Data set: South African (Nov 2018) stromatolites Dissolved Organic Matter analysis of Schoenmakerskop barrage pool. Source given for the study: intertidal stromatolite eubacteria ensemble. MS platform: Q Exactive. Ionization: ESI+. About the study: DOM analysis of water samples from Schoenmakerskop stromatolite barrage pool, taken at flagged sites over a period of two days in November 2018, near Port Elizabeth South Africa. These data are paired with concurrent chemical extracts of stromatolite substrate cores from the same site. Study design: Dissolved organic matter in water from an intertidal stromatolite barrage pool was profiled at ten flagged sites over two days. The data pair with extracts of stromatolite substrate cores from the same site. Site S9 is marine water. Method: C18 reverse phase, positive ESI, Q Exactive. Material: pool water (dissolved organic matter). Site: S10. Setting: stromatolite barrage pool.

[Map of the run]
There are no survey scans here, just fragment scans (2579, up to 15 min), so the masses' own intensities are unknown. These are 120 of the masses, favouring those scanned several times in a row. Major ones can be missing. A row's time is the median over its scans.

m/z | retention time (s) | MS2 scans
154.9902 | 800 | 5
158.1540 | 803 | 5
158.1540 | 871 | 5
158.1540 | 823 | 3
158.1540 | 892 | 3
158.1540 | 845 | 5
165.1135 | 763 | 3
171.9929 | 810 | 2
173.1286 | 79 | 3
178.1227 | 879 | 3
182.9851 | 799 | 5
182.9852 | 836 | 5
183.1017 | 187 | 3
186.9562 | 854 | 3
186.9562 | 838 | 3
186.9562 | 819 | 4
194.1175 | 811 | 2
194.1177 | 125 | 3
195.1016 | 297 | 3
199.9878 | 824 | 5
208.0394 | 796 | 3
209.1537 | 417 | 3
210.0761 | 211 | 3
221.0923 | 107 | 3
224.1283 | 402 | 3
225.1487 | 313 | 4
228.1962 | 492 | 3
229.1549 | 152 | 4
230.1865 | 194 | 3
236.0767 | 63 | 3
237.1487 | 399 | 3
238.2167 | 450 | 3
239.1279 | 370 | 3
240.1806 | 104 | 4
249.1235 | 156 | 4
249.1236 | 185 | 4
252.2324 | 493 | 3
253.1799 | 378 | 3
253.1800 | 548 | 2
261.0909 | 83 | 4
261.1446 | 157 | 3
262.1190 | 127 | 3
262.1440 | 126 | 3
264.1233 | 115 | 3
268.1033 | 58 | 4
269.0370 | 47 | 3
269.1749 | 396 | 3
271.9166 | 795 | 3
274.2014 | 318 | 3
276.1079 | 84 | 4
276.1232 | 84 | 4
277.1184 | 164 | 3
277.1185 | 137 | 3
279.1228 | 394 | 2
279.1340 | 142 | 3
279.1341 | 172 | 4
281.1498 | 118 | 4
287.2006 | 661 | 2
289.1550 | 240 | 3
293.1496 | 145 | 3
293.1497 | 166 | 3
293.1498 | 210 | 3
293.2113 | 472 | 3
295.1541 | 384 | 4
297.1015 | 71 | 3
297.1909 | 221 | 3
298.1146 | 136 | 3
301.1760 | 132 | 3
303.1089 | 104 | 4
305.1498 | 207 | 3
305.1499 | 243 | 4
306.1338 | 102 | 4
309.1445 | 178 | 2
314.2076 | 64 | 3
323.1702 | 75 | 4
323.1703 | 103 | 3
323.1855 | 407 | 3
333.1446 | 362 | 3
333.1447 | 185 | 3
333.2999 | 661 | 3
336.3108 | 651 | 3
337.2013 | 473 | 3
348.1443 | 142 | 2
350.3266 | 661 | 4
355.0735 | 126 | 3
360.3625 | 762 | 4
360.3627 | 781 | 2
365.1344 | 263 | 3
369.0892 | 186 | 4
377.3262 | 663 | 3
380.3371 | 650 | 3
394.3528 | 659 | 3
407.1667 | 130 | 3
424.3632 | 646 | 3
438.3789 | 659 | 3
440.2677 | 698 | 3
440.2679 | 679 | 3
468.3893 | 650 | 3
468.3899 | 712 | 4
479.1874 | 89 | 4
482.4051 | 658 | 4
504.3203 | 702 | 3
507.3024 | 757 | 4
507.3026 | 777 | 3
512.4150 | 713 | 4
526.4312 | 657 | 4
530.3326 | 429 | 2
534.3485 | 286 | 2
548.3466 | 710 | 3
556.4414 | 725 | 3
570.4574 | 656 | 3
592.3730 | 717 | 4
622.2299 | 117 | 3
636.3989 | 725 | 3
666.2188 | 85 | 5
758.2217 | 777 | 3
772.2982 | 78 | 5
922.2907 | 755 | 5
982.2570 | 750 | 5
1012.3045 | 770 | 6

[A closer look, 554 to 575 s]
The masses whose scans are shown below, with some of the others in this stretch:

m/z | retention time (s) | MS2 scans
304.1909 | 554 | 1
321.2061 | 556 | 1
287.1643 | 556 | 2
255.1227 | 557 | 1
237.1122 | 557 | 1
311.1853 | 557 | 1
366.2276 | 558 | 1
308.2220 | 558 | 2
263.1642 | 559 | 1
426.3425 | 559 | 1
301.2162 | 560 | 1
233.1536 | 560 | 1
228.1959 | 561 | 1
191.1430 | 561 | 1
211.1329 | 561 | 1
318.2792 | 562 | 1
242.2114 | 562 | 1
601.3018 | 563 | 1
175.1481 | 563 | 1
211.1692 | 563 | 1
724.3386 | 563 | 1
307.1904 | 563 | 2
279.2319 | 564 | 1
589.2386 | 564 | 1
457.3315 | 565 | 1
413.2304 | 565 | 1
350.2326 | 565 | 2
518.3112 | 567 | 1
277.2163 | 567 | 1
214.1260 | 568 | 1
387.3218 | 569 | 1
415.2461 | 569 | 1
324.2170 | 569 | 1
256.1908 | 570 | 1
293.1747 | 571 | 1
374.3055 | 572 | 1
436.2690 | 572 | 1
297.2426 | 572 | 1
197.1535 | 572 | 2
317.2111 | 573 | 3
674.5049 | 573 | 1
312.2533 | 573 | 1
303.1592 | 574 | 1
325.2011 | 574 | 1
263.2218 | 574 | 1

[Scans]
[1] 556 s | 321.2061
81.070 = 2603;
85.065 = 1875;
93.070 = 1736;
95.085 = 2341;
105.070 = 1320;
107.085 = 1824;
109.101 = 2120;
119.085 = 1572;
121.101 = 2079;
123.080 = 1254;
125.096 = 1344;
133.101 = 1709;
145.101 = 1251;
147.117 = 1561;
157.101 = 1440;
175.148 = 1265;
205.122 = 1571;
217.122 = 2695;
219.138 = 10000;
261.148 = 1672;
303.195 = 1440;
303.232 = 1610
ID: Ion C19H29O4+, likely [M+H]+ of C19H28O4; structure open. Confidence 0.77.
Annotated peaks: 81.070: C6H9+; 85.065: C5H9O+; 93.070: C7H9+; 95.085: C7H11+; 105.070: C8H9+; 107.085: C8H11+; 109.101: C8H13+; 119.085: C9H11+; 123.080: C8H11O+; 125.096: C8H13O+; 133.101: C10H13+; 145.101: C11H13+; 147.117: C11H15+; 157.101: C12H13+; 175.148: C13H19+; 205.122: C13H17O2+; 217.122: C14H17O2+; 219.138: C14H19O2+; 261.148: C16H21O3+; 303.195: C19H27O3+

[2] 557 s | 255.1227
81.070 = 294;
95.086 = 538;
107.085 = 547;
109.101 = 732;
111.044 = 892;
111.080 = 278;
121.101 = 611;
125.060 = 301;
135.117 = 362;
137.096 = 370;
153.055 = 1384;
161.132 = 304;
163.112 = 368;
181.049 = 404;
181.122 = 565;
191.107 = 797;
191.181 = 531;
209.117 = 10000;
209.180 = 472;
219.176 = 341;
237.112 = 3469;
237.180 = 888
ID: The ion is C13H19O5+. Confidence 1.00.
Annotated peaks: 95.086: C7H11+; 107.085: C8H11+; 109.101: C8H13+; 111.044: C6H7O2+; 153.055: C8H9O3+; 181.049: C9H9O4+; 181.122: C11H17O2+; 191.107: C12H15O2+; 209.117: C12H17O3+; 237.112: C13H17O4+

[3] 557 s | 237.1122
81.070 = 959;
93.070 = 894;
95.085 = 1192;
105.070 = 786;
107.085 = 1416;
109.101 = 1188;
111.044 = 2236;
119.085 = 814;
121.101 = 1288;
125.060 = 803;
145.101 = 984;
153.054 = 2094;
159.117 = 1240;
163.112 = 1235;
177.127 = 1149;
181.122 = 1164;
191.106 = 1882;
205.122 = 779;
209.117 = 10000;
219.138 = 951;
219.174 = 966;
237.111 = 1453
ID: The ion is C13H17O4+. Confidence 0.99.
Annotated peaks: 81.070: C6H9+; 93.070: C7H9+; 95.085: C7H11+; 105.070: C8H9+; 107.085: C8H11+; 109.101: C8H13+; 111.044: C6H7O2+; 119.085: C9H11+; 125.060: C7H9O2+; 145.101: C11H13+; 153.054: C8H9O3+; 159.117: C12H15+; 163.112: C11H15O+; 181.122: C11H17O2+; 191.106: C12H15O2+; 209.117: C12H17O3+; 237.111: C13H17O4+ (precursor)

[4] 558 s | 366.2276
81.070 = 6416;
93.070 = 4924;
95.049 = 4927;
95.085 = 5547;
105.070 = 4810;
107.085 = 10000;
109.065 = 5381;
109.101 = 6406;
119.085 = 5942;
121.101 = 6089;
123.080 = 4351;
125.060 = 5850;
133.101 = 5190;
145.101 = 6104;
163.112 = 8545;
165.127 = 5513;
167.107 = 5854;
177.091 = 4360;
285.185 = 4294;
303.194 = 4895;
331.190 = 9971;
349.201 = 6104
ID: Ion C20H32NO5+, likely [M+NH4]+ of C20H28O5; structure open. Confidence 0.99.
Annotated peaks: 81.070: C6H9+; 93.070: C7H9+; 95.049: C6H7O+; 95.085: C7H11+; 105.070: C8H9+; 107.085: C8H11+; 109.065: C7H9O+; 109.101: C8H13+; 119.085: C9H11+; 123.080: C8H11O+; 125.060: C7H9O2+; 133.101: C10H13+; 145.101: C11H13+; 163.112: C11H15O+; 165.127: C11H17O+; 167.107: C10H15O2+; 177.091: C11H13O2+; 285.185: C19H25O2+; 331.190: C20H27O4+; 349.201: C20H29O5+

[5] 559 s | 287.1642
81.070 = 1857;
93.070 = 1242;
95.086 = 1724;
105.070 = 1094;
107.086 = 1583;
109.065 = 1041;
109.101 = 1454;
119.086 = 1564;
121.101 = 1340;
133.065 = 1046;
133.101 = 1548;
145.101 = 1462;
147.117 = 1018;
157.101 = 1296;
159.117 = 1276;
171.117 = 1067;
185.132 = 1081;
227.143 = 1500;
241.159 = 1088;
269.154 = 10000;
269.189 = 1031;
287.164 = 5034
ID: The ion is C18H23O3+. Confidence 1.00.
Annotated peaks: 81.070: C6H9+; 93.070: C7H9+; 95.086: C7H11+; 105.070: C8H9+; 107.086: C8H11+; 109.065: C7H9O+; 109.101: C8H13+; 119.086: C9H11+; 133.065: C9H9O+; 133.101: C10H13+; 145.101: C11H13+; 147.117: C11H15+; 157.101: C12H13+; 159.117: C12H15+; 171.117: C13H15+; 185.132: C14H17+; 227.143: C16H19O+; 241.159: C17H21O+; 269.154: C18H21O2+; 287.164: C18H23O3+ (precursor)

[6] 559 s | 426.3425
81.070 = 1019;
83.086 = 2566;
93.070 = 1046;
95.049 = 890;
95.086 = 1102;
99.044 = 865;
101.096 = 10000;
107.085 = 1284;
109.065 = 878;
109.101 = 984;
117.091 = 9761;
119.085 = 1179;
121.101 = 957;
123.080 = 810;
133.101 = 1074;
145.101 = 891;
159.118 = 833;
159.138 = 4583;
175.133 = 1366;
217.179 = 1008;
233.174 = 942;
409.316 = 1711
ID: Ion C21H48NO7+, likely [M+NH4]+ of C21H44O7; structure open. Confidence 0.96. Class: Organooxygen compounds.
Annotated peaks: 81.070: C6H9+; 83.086: C6H11+; 93.070: C7H9+; 95.049: C6H7O+; 95.086: C7H11+; 99.044: C5H7O2+; 101.096: C6H13O+; 107.085: C8H11+; 109.065: C7H9O+; 109.101: C8H13+; 117.091: C6H13O2+; 119.085: C9H11+; 123.080: C8H11O+; 133.101: C10H13+; 145.101: C11H13+; 159.118: C12H15+; 159.138: C9H19O2+; 175.133: C9H19O3+; 217.179: C12H25O3+; 233.174: C12H25O4+; 409.316: C21H45O7+

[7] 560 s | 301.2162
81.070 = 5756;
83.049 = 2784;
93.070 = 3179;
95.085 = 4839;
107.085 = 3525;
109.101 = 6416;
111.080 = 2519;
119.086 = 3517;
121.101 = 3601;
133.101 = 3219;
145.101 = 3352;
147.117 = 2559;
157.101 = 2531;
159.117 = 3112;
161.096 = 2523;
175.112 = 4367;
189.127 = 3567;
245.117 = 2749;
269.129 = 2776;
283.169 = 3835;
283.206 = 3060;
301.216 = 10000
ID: The ion is C20H29O2+. Confidence 1.00.
Annotated peaks: 81.070: C6H9+; 83.049: C5H7O+; 93.070: C7H9+; 95.085: C7H11+; 107.085: C8H11+; 109.101: C8H13+; 111.080: C7H11O+; 119.086: C9H11+; 133.101: C10H13+; 145.101: C11H13+; 147.117: C11H15+; 157.101: C12H13+; 159.117: C12H15+; 161.096: C11H13O+; 175.112: C12H15O+; 189.127: C13H17O+; 283.206: C20H27O+; 301.216: C20H29O2+ (precursor)

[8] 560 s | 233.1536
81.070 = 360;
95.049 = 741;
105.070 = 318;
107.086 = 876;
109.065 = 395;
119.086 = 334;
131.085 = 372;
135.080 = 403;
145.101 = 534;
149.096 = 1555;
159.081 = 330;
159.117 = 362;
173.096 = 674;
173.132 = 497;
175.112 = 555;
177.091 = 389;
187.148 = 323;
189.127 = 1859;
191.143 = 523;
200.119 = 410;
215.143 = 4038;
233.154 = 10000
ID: The ion is C15H21O2+. Confidence 1.00.
Annotated peaks: 81.070: C6H9+; 95.049: C6H7O+; 105.070: C8H9+; 107.086: C8H11+; 109.065: C7H9O+; 119.086: C9H11+; 131.085: C10H11+; 135.080: C9H11O+; 145.101: C11H13+; 149.096: C10H13O+; 159.081: C11H11O+; 159.117: C12H15+; 173.096: C12H13O+; 173.132: C13H17+; 175.112: C12H15O+; 177.091: C11H13O2+; 187.148: C14H19+; 189.127: C13H17O+; 191.143: C13H19O+; 200.119: C14H16O+•; 215.143: C15H19O+; 233.154: C15H21O2+ (precursor)

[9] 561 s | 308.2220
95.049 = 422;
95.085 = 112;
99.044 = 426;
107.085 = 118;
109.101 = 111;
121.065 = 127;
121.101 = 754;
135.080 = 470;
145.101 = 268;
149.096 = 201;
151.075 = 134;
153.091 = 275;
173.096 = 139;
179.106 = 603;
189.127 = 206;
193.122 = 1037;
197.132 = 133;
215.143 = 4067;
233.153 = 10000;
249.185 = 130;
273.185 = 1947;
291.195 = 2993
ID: The ion is C18H30NO3+. Confidence 1.00.
Annotated peaks: 95.049: C6H7O+; 99.044: C5H7O2+; 135.080: C9H11O+; 179.106: C11H15O2+; 193.122: C12H17O2+; 215.143: C15H19O+; 233.153: C15H21O2+; 273.185: C18H25O2+; 291.195: C18H27O3+

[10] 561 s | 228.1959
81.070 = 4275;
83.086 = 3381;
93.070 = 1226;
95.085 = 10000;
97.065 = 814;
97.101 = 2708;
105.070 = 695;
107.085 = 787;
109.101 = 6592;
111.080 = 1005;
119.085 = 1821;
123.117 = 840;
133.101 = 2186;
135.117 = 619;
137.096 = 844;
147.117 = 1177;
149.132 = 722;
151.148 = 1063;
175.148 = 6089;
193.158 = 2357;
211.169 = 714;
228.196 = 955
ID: The ion is C13H26NO2+. Confidence 1.00. Class: Fatty Acyls.
Annotated peaks: 81.070: C6H9+; 83.086: C6H11+; 93.070: C7H9+; 95.085: C7H11+; 97.065: C6H9O+; 97.101: C7H13+; 105.070: C8H9+; 107.085: C8H11+; 109.101: C8H13+; 111.080: C7H11O+; 119.085: C9H11+; 123.117: C9H15+; 133.101: C10H13+; 135.117: C10H15+; 147.117: C11H15+; 149.132: C11H17+; 151.148: C11H19+; 175.148: C13H19+; 193.158: C13H21O+; 211.169: C13H23O2+; 228.196: C13H26NO2+ (precursor)

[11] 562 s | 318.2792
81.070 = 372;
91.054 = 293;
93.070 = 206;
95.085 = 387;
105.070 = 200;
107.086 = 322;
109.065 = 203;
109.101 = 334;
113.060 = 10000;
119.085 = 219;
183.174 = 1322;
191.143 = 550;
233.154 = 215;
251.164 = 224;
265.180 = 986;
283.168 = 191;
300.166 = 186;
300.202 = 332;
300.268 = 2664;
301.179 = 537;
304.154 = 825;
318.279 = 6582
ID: The ion is C21H36NO+.

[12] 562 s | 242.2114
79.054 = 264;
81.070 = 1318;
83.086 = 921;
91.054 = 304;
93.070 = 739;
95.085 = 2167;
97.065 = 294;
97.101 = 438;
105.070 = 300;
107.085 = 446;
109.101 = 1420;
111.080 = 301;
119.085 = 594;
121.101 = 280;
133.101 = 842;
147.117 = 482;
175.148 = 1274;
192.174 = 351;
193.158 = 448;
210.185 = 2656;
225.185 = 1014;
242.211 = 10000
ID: The ion is C14H28NO2+. Confidence 1.00.
Annotated peaks: 79.054: C6H7+; 81.070: C6H9+; 83.086: C6H11+; 91.054: C7H7+; 93.070: C7H9+; 95.085: C7H11+; 97.065: C6H9O+; 97.101: C7H13+; 105.070: C8H9+; 107.085: C8H11+; 109.101: C8H13+; 111.080: C7H11O+; 119.085: C9H11+; 133.101: C10H13+; 147.117: C11H15+; 175.148: C13H19+; 192.174: C13H22N+; 193.158: C13H21O+; 210.185: C13H24NO+; 225.185: C14H25O2+; 242.211: C14H28NO2+ (precursor)

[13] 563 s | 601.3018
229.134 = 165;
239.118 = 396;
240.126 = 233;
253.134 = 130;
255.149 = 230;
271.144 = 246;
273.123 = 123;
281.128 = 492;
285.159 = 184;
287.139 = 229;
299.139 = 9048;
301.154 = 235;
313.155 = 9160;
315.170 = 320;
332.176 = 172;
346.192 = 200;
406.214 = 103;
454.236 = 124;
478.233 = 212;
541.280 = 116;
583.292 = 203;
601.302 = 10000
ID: Ion C34H41N4O6+, likely [M+H]+ of C34H40N4O6; structure open. Confidence 0.96. Class: Tetrapyrroles and derivatives.
Annotated peaks: 239.118: C15H15N2O+; 281.128: C17H17N2O2+; 299.139: C17H19N2O3+; 313.155: C18H21N2O3+; 601.302: C34H41N4O6+ (precursor)
Chance of each structure for C34H40N4O6 [M+H]+: 0.17 C=CC1=C(C)C(Cc2[nH]c(C=c3[nH]c(=CC4=NC(=O)C(C)C4=CC)c(C)c3CCC(=O)O)c(CCC(=O)OC)c2C)NC1=O; 0.13 CC=C1C(=Cc2[nH]c(C=c3[nH]c(=CC4=NC(=O)C(CC)=C4C)c(C)c3CCC(=O)O)c(CCC(=O)OC)c2C)NC(=O)C1C; 0.70 something else

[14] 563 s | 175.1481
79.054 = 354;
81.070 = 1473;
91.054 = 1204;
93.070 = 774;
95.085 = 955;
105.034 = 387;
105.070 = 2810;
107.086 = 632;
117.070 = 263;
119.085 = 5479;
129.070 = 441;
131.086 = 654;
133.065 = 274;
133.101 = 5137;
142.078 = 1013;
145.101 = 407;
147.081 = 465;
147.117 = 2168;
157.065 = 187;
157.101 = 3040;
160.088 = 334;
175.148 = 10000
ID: The ion is C13H19+. Confidence 0.99.
Annotated peaks: 79.054: C6H7+; 81.070: C6H9+; 91.054: C7H7+; 93.070: C7H9+; 95.085: C7H11+; 105.070: C8H9+; 107.086: C8H11+; 117.070: C9H9+; 119.085: C9H11+; 131.086: C10H11+; 133.101: C10H13+; 145.101: C11H13+; 147.117: C11H15+; 175.148: C13H19+ (precursor)

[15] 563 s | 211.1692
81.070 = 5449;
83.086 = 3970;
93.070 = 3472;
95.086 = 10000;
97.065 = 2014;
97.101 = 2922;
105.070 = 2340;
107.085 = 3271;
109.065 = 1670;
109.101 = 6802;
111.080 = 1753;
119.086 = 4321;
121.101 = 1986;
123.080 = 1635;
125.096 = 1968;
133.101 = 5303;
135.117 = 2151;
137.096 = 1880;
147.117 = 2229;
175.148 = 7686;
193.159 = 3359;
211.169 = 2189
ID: The ion is C13H23O2+. Confidence 1.00.
Annotated peaks: 81.070: C6H9+; 83.086: C6H11+; 93.070: C7H9+; 95.086: C7H11+; 97.065: C6H9O+; 97.101: C7H13+; 105.070: C8H9+; 107.085: C8H11+; 109.065: C7H9O+; 109.101: C8H13+; 111.080: C7H11O+; 123.080: C8H11O+; 125.096: C8H13O+; 133.101: C10H13+; 135.117: C10H15+; 137.096: C9H13O+; 147.117: C11H15+; 175.148: C13H19+; 193.159: C13H21O+; 211.169: C13H23O2+ (precursor)

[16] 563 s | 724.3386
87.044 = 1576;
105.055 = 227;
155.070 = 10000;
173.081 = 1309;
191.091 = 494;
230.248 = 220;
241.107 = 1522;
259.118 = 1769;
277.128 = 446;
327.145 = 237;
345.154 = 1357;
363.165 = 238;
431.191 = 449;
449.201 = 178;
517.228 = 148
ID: Ion C32H54NO17+, likely [M+NH4]+ of C32H50O17; structure open. Confidence 1.00. Class: Carboxylic acids and derivatives.
Annotated peaks: 87.044: C4H7O2+; 155.070: C8H11O3+; 173.081: C8H13O4+; 191.091: C8H15O5+; 241.107: C12H17O5+; 259.118: C12H19O6+; 277.128: C12H21O7+; 345.154: C16H25O8+; 431.191: C20H31O10+
Chance of each structure for C32H50O17 [M+NH4]+: 0.24 CC(O)CC(=O)OC(C)CC(=O)OC(C)CC(=O)OC(C)CC(=O)OC(C)CC(=O)OC(C)CC(=O)OC(C)CC(=O)OC(C)CC(=O)O (in silico); 0.76 something else

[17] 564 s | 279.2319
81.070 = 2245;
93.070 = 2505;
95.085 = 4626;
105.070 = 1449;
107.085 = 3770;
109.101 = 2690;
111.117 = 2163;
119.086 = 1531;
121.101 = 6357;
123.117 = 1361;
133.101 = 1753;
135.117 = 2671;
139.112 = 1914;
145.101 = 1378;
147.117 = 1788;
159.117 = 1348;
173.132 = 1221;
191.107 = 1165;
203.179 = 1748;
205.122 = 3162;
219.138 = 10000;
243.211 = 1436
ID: The ion is C18H31O2+. Confidence 1.00.
Annotated peaks: 81.070: C6H9+; 93.070: C7H9+; 95.085: C7H11+; 105.070: C8H9+; 107.085: C8H11+; 109.101: C8H13+; 111.117: C8H15+; 119.086: C9H11+; 123.117: C9H15+; 133.101: C10H13+; 135.117: C10H15+; 139.112: C9H15O+; 145.101: C11H13+; 147.117: C11H15+; 203.179: C15H23+; 243.211: C18H27+

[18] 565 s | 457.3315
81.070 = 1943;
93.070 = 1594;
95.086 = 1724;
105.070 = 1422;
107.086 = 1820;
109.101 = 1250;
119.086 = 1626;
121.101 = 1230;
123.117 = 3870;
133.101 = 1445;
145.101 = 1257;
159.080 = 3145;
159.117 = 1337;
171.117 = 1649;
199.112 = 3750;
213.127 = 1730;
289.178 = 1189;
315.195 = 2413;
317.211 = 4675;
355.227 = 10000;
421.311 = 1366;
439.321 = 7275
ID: The ion is C29H45O4+. Confidence 1.00.
Annotated peaks: 81.070: C6H9+; 93.070: C7H9+; 95.086: C7H11+; 105.070: C8H9+; 107.086: C8H11+; 109.101: C8H13+; 119.086: C9H11+; 123.117: C9H15+; 133.101: C10H13+; 145.101: C11H13+; 159.080: C11H11O+; 159.117: C12H15+; 171.117: C13H15+; 199.112: C14H15O+; 213.127: C15H17O+; 315.195: C20H27O3+; 317.211: C20H29O3+; 355.227: C23H31O3+; 421.311: C29H41O2+; 439.321: C29H43O3+

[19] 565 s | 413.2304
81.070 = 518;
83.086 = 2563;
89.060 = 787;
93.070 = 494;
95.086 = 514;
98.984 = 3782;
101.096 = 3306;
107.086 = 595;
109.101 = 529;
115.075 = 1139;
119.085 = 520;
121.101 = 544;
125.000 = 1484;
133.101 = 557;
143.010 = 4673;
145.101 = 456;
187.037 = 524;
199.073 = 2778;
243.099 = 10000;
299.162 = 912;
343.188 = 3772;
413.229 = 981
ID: Ion C18H38O8P+, likely [M+H]+ of C18H37O8P; structure open. Confidence 0.93. Class: Organic phosphoric acids and derivatives.
Annotated peaks: 81.070: C6H9+; 83.086: C6H11+; 89.060: C4H9O2+; 93.070: C7H9+; 95.086: C7H11+; 98.984: H4O4P+; 101.096: C6H13O+; 107.086: C8H11+; 109.101: C8H13+; 115.075: C6H11O2+; 119.085: C9H11+; 125.000: C2H6O4P+; 133.101: C10H13+; 143.010: C2H8O5P+; 145.101: C11H13+; 187.037: C4H12O6P+; 199.073: C6H16O5P+; 243.099: C8H20O6P+; 299.162: C12H28O6P+; 343.188: C14H32O7P+; 413.229: C18H38O8P+ (precursor)

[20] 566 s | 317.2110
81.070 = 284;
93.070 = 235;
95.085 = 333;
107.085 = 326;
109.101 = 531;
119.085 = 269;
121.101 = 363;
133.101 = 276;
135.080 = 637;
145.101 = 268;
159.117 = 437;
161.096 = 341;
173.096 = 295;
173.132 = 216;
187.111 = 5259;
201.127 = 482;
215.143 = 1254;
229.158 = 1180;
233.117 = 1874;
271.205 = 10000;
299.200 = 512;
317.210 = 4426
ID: The ion is C20H29O3+. Confidence 1.00.
Annotated peaks: 109.101: C8H13+; 135.080: C9H11O+; 159.117: C12H15+; 187.111: C13H15O+; 201.127: C14H17O+; 215.143: C15H19O+; 229.158: C16H21O+; 233.117: C14H17O3+; 271.205: C19H27O+; 299.200: C20H27O2+; 317.210: C20H29O3+ (precursor)

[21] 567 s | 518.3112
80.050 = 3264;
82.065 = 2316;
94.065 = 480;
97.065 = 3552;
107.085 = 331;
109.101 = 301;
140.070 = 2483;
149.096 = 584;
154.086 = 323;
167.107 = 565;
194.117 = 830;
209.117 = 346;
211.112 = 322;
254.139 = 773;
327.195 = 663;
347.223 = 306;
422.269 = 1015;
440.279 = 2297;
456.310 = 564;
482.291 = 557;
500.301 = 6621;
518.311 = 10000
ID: The ion is C29H44NO7+. Confidence 0.98.
Annotated peaks: 80.050: C5H6N+; 82.065: C5H8N+; 94.065: C6H8N+; 97.065: C6H9O+; 107.085: C8H11+; 109.101: C8H13+; 140.070: C7H10NO2+; 149.096: C10H13O+; 154.086: C8H12NO2+; 167.107: C10H15O2+; 194.117: C11H16NO2+; 209.117: C12H17O3+; 211.112: C15H15O+; 254.139: C13H20NO4+; 327.195: C21H27O3+; 347.223: C21H31O4+; 422.269: C27H36NO3+; 440.279: C27H38NO4+; 456.310: C28H42NO4+; 482.291: C29H40NO5+; 500.301: C29H42NO6+; 518.311: C29H44NO7+ (precursor)

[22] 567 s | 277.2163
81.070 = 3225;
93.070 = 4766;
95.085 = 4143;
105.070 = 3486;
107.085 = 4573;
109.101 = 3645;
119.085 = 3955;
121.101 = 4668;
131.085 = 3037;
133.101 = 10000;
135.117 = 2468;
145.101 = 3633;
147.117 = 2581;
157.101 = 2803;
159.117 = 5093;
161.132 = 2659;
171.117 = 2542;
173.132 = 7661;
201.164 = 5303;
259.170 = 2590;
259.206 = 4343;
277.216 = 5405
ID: The ion is C18H29O2+. Confidence 1.00.
Annotated peaks: 81.070: C6H9+; 93.070: C7H9+; 95.085: C7H11+; 105.070: C8H9+; 107.085: C8H11+; 109.101: C8H13+; 119.085: C9H11+; 131.085: C10H11+; 133.101: C10H13+; 135.117: C10H15+; 145.101: C11H13+; 147.117: C11H15+; 159.117: C12H15+; 161.132: C12H17+; 173.132: C13H17+; 201.164: C15H21+; 259.206: C18H27O+; 277.216: C18H29O2+ (precursor)

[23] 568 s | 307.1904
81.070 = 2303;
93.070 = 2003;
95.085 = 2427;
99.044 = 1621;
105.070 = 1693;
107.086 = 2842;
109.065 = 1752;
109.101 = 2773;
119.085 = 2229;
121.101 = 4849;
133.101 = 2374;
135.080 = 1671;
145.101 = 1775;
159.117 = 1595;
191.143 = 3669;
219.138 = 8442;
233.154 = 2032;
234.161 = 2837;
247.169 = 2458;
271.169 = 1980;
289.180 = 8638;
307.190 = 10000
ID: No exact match. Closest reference: a known compound, CC(C(=O)O)=C1CCC2(C)CCC(=O)C(C)C2C1=O ([M+H]+ 265.1434), shifted by +42.0470 (+C3H6). That gives C18H26O4 ([M+H]+). Treat the relationship as a lead only.
Annotated peaks: 81.070: C6H9+; 93.070: C7H9+; 95.085: C7H11+; 105.070: C8H9+; 107.086: C8H11+; 109.065: C7H9O+; 119.085: C9H11+; 133.101: C10H13+; 135.080: C9H11O+; 145.101: C11H13+; 159.117: C12H15+; 191.143: C13H19O+; 219.138: C14H19O2+; 233.154: C15H21O2+; 247.169: C16H23O2+; 271.169: C18H23O2+; 289.180: C18H25O3+; 307.190: C18H27O4+ (precursor)

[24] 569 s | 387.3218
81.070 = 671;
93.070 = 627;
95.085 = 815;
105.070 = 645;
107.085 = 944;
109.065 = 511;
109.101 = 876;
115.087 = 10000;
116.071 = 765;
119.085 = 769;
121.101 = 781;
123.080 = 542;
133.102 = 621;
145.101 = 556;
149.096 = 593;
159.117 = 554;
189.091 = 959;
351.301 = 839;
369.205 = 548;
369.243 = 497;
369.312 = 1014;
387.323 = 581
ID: Tentatively 3-hydroxyhexadecanoyl ornithine, CCCCCCCCCCCCCC(O)CC(=O)NC(CCCN)C(=O)O or a related isomer (C21H42N2O4, [M+H]+). Confidence 0.54. Class: Carboxylic acids and derivatives. This scan alone may not settle the call.
Annotated peaks: 81.070: C6H9+; 93.070: C7H9+; 95.085: C7H11+; 105.070: C8H9+; 107.085: C8H11+; 109.065: C7H9O+; 109.101: C8H13+; 115.087: C5H11N2O+; 116.071: C5H10NO2+; 119.085: C9H11+; 123.080: C8H11O+; 133.102: C10H13+; 145.101: C11H13+; 149.096: C10H13O+; 159.117: C12H15+; 189.091: C12H13O2+; 351.301: C21H39N2O2+; 369.312: C21H41N2O3+; 387.323: C21H43N2O4+ (precursor)

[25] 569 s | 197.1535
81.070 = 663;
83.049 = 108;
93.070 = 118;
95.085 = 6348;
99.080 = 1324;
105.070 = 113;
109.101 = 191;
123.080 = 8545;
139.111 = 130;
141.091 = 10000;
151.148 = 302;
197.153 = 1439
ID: The ion is C12H21O2+. Confidence 1.00.
Annotated peaks: 81.070: C6H9+; 95.085: C7H11+; 99.080: C6H11O+; 123.080: C8H11O+; 141.091: C8H13O2+; 197.153: C12H21O2+ (precursor)

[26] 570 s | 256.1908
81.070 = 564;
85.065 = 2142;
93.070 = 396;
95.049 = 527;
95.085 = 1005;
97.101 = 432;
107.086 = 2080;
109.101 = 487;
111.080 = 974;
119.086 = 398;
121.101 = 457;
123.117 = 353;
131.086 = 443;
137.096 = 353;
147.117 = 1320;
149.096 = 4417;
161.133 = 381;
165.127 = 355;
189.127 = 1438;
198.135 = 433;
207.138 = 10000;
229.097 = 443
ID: Ion C14H26NO3+, likely [M+NH4]+ of C14H22O3; structure open. Confidence 0.99.
Annotated peaks: 81.070: C6H9+; 85.065: C5H9O+; 95.049: C6H7O+; 95.085: C7H11+; 97.101: C7H13+; 107.086: C8H11+; 109.101: C8H13+; 111.080: C7H11O+; 131.086: C10H11+; 147.117: C11H15+; 189.127: C13H17O+; 207.138: C13H19O2+

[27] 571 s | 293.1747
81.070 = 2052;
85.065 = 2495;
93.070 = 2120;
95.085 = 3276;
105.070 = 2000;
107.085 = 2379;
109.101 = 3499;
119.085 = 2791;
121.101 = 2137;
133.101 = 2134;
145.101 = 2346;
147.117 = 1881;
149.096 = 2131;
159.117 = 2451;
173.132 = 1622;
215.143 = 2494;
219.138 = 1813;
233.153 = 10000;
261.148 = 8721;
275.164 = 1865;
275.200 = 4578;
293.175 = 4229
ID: The ion is C17H25O4+. Confidence 1.00.
Annotated peaks: 81.070: C6H9+; 85.065: C5H9O+; 93.070: C7H9+; 95.085: C7H11+; 105.070: C8H9+; 107.085: C8H11+; 109.101: C8H13+; 119.085: C9H11+; 133.101: C10H13+; 145.101: C11H13+; 147.117: C11H15+; 149.096: C10H13O+; 159.117: C12H15+; 173.132: C13H17+; 215.143: C15H19O+; 219.138: C14H19O2+; 233.153: C15H21O2+; 261.148: C16H21O3+; 275.164: C17H23O3+; 293.175: C17H25O4+ (precursor)

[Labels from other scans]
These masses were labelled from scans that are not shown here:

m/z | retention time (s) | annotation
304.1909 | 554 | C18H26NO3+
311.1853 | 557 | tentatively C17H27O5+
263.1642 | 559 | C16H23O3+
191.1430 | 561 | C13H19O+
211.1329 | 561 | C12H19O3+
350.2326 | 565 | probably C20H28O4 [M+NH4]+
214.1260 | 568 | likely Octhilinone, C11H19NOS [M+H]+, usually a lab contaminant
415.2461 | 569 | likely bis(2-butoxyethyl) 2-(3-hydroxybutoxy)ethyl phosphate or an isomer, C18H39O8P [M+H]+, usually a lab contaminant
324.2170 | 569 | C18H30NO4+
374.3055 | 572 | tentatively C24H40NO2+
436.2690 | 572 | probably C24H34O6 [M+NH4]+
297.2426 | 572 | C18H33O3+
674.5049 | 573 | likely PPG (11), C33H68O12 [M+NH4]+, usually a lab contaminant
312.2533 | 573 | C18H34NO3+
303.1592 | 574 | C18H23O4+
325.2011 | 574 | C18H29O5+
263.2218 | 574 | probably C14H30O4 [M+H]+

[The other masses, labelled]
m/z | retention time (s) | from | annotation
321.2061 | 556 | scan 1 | probably C19H28O4 [M+H]+
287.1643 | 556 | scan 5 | C18H23O3+
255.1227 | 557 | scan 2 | C13H19O5+
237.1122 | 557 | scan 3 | C13H17O4+
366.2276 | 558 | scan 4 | probably C20H28O5 [M+NH4]+
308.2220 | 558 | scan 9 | C18H30NO3+
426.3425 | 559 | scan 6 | probably C21H44O7 [M+NH4]+
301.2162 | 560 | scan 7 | C20H29O2+
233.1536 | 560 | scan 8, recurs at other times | C15H21O2+ (perhaps background, or a peak's tail)
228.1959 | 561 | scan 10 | C13H26NO2+
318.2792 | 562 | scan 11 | probably C21H36NO+
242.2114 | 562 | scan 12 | C14H28NO2+
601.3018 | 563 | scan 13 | probably C34H40N4O6 [M+H]+
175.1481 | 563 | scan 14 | C13H19+
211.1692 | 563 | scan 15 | C13H23O2+
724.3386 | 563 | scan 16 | probably C32H50O17 [M+NH4]+
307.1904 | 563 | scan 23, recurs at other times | probably C18H26O4 [M+H]+ (perhaps background, or a peak's tail)
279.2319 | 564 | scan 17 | C18H31O2+
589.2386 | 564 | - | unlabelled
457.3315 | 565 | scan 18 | C29H45O4+
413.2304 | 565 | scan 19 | probably C18H37O8P [M+H]+
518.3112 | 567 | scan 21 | C29H44NO7+
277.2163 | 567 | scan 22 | C18H29O2+
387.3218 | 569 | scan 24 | tentatively 3-hydroxyhexadecanoyl ornithine or an isomer, C21H42N2O4 [M+H]+
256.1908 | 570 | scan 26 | probably C14H22O3 [M+NH4]+
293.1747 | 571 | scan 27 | C17H25O4+
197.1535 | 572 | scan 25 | C12H21O2+
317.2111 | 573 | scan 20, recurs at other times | C20H29O3+ (perhaps background, or a peak's tail)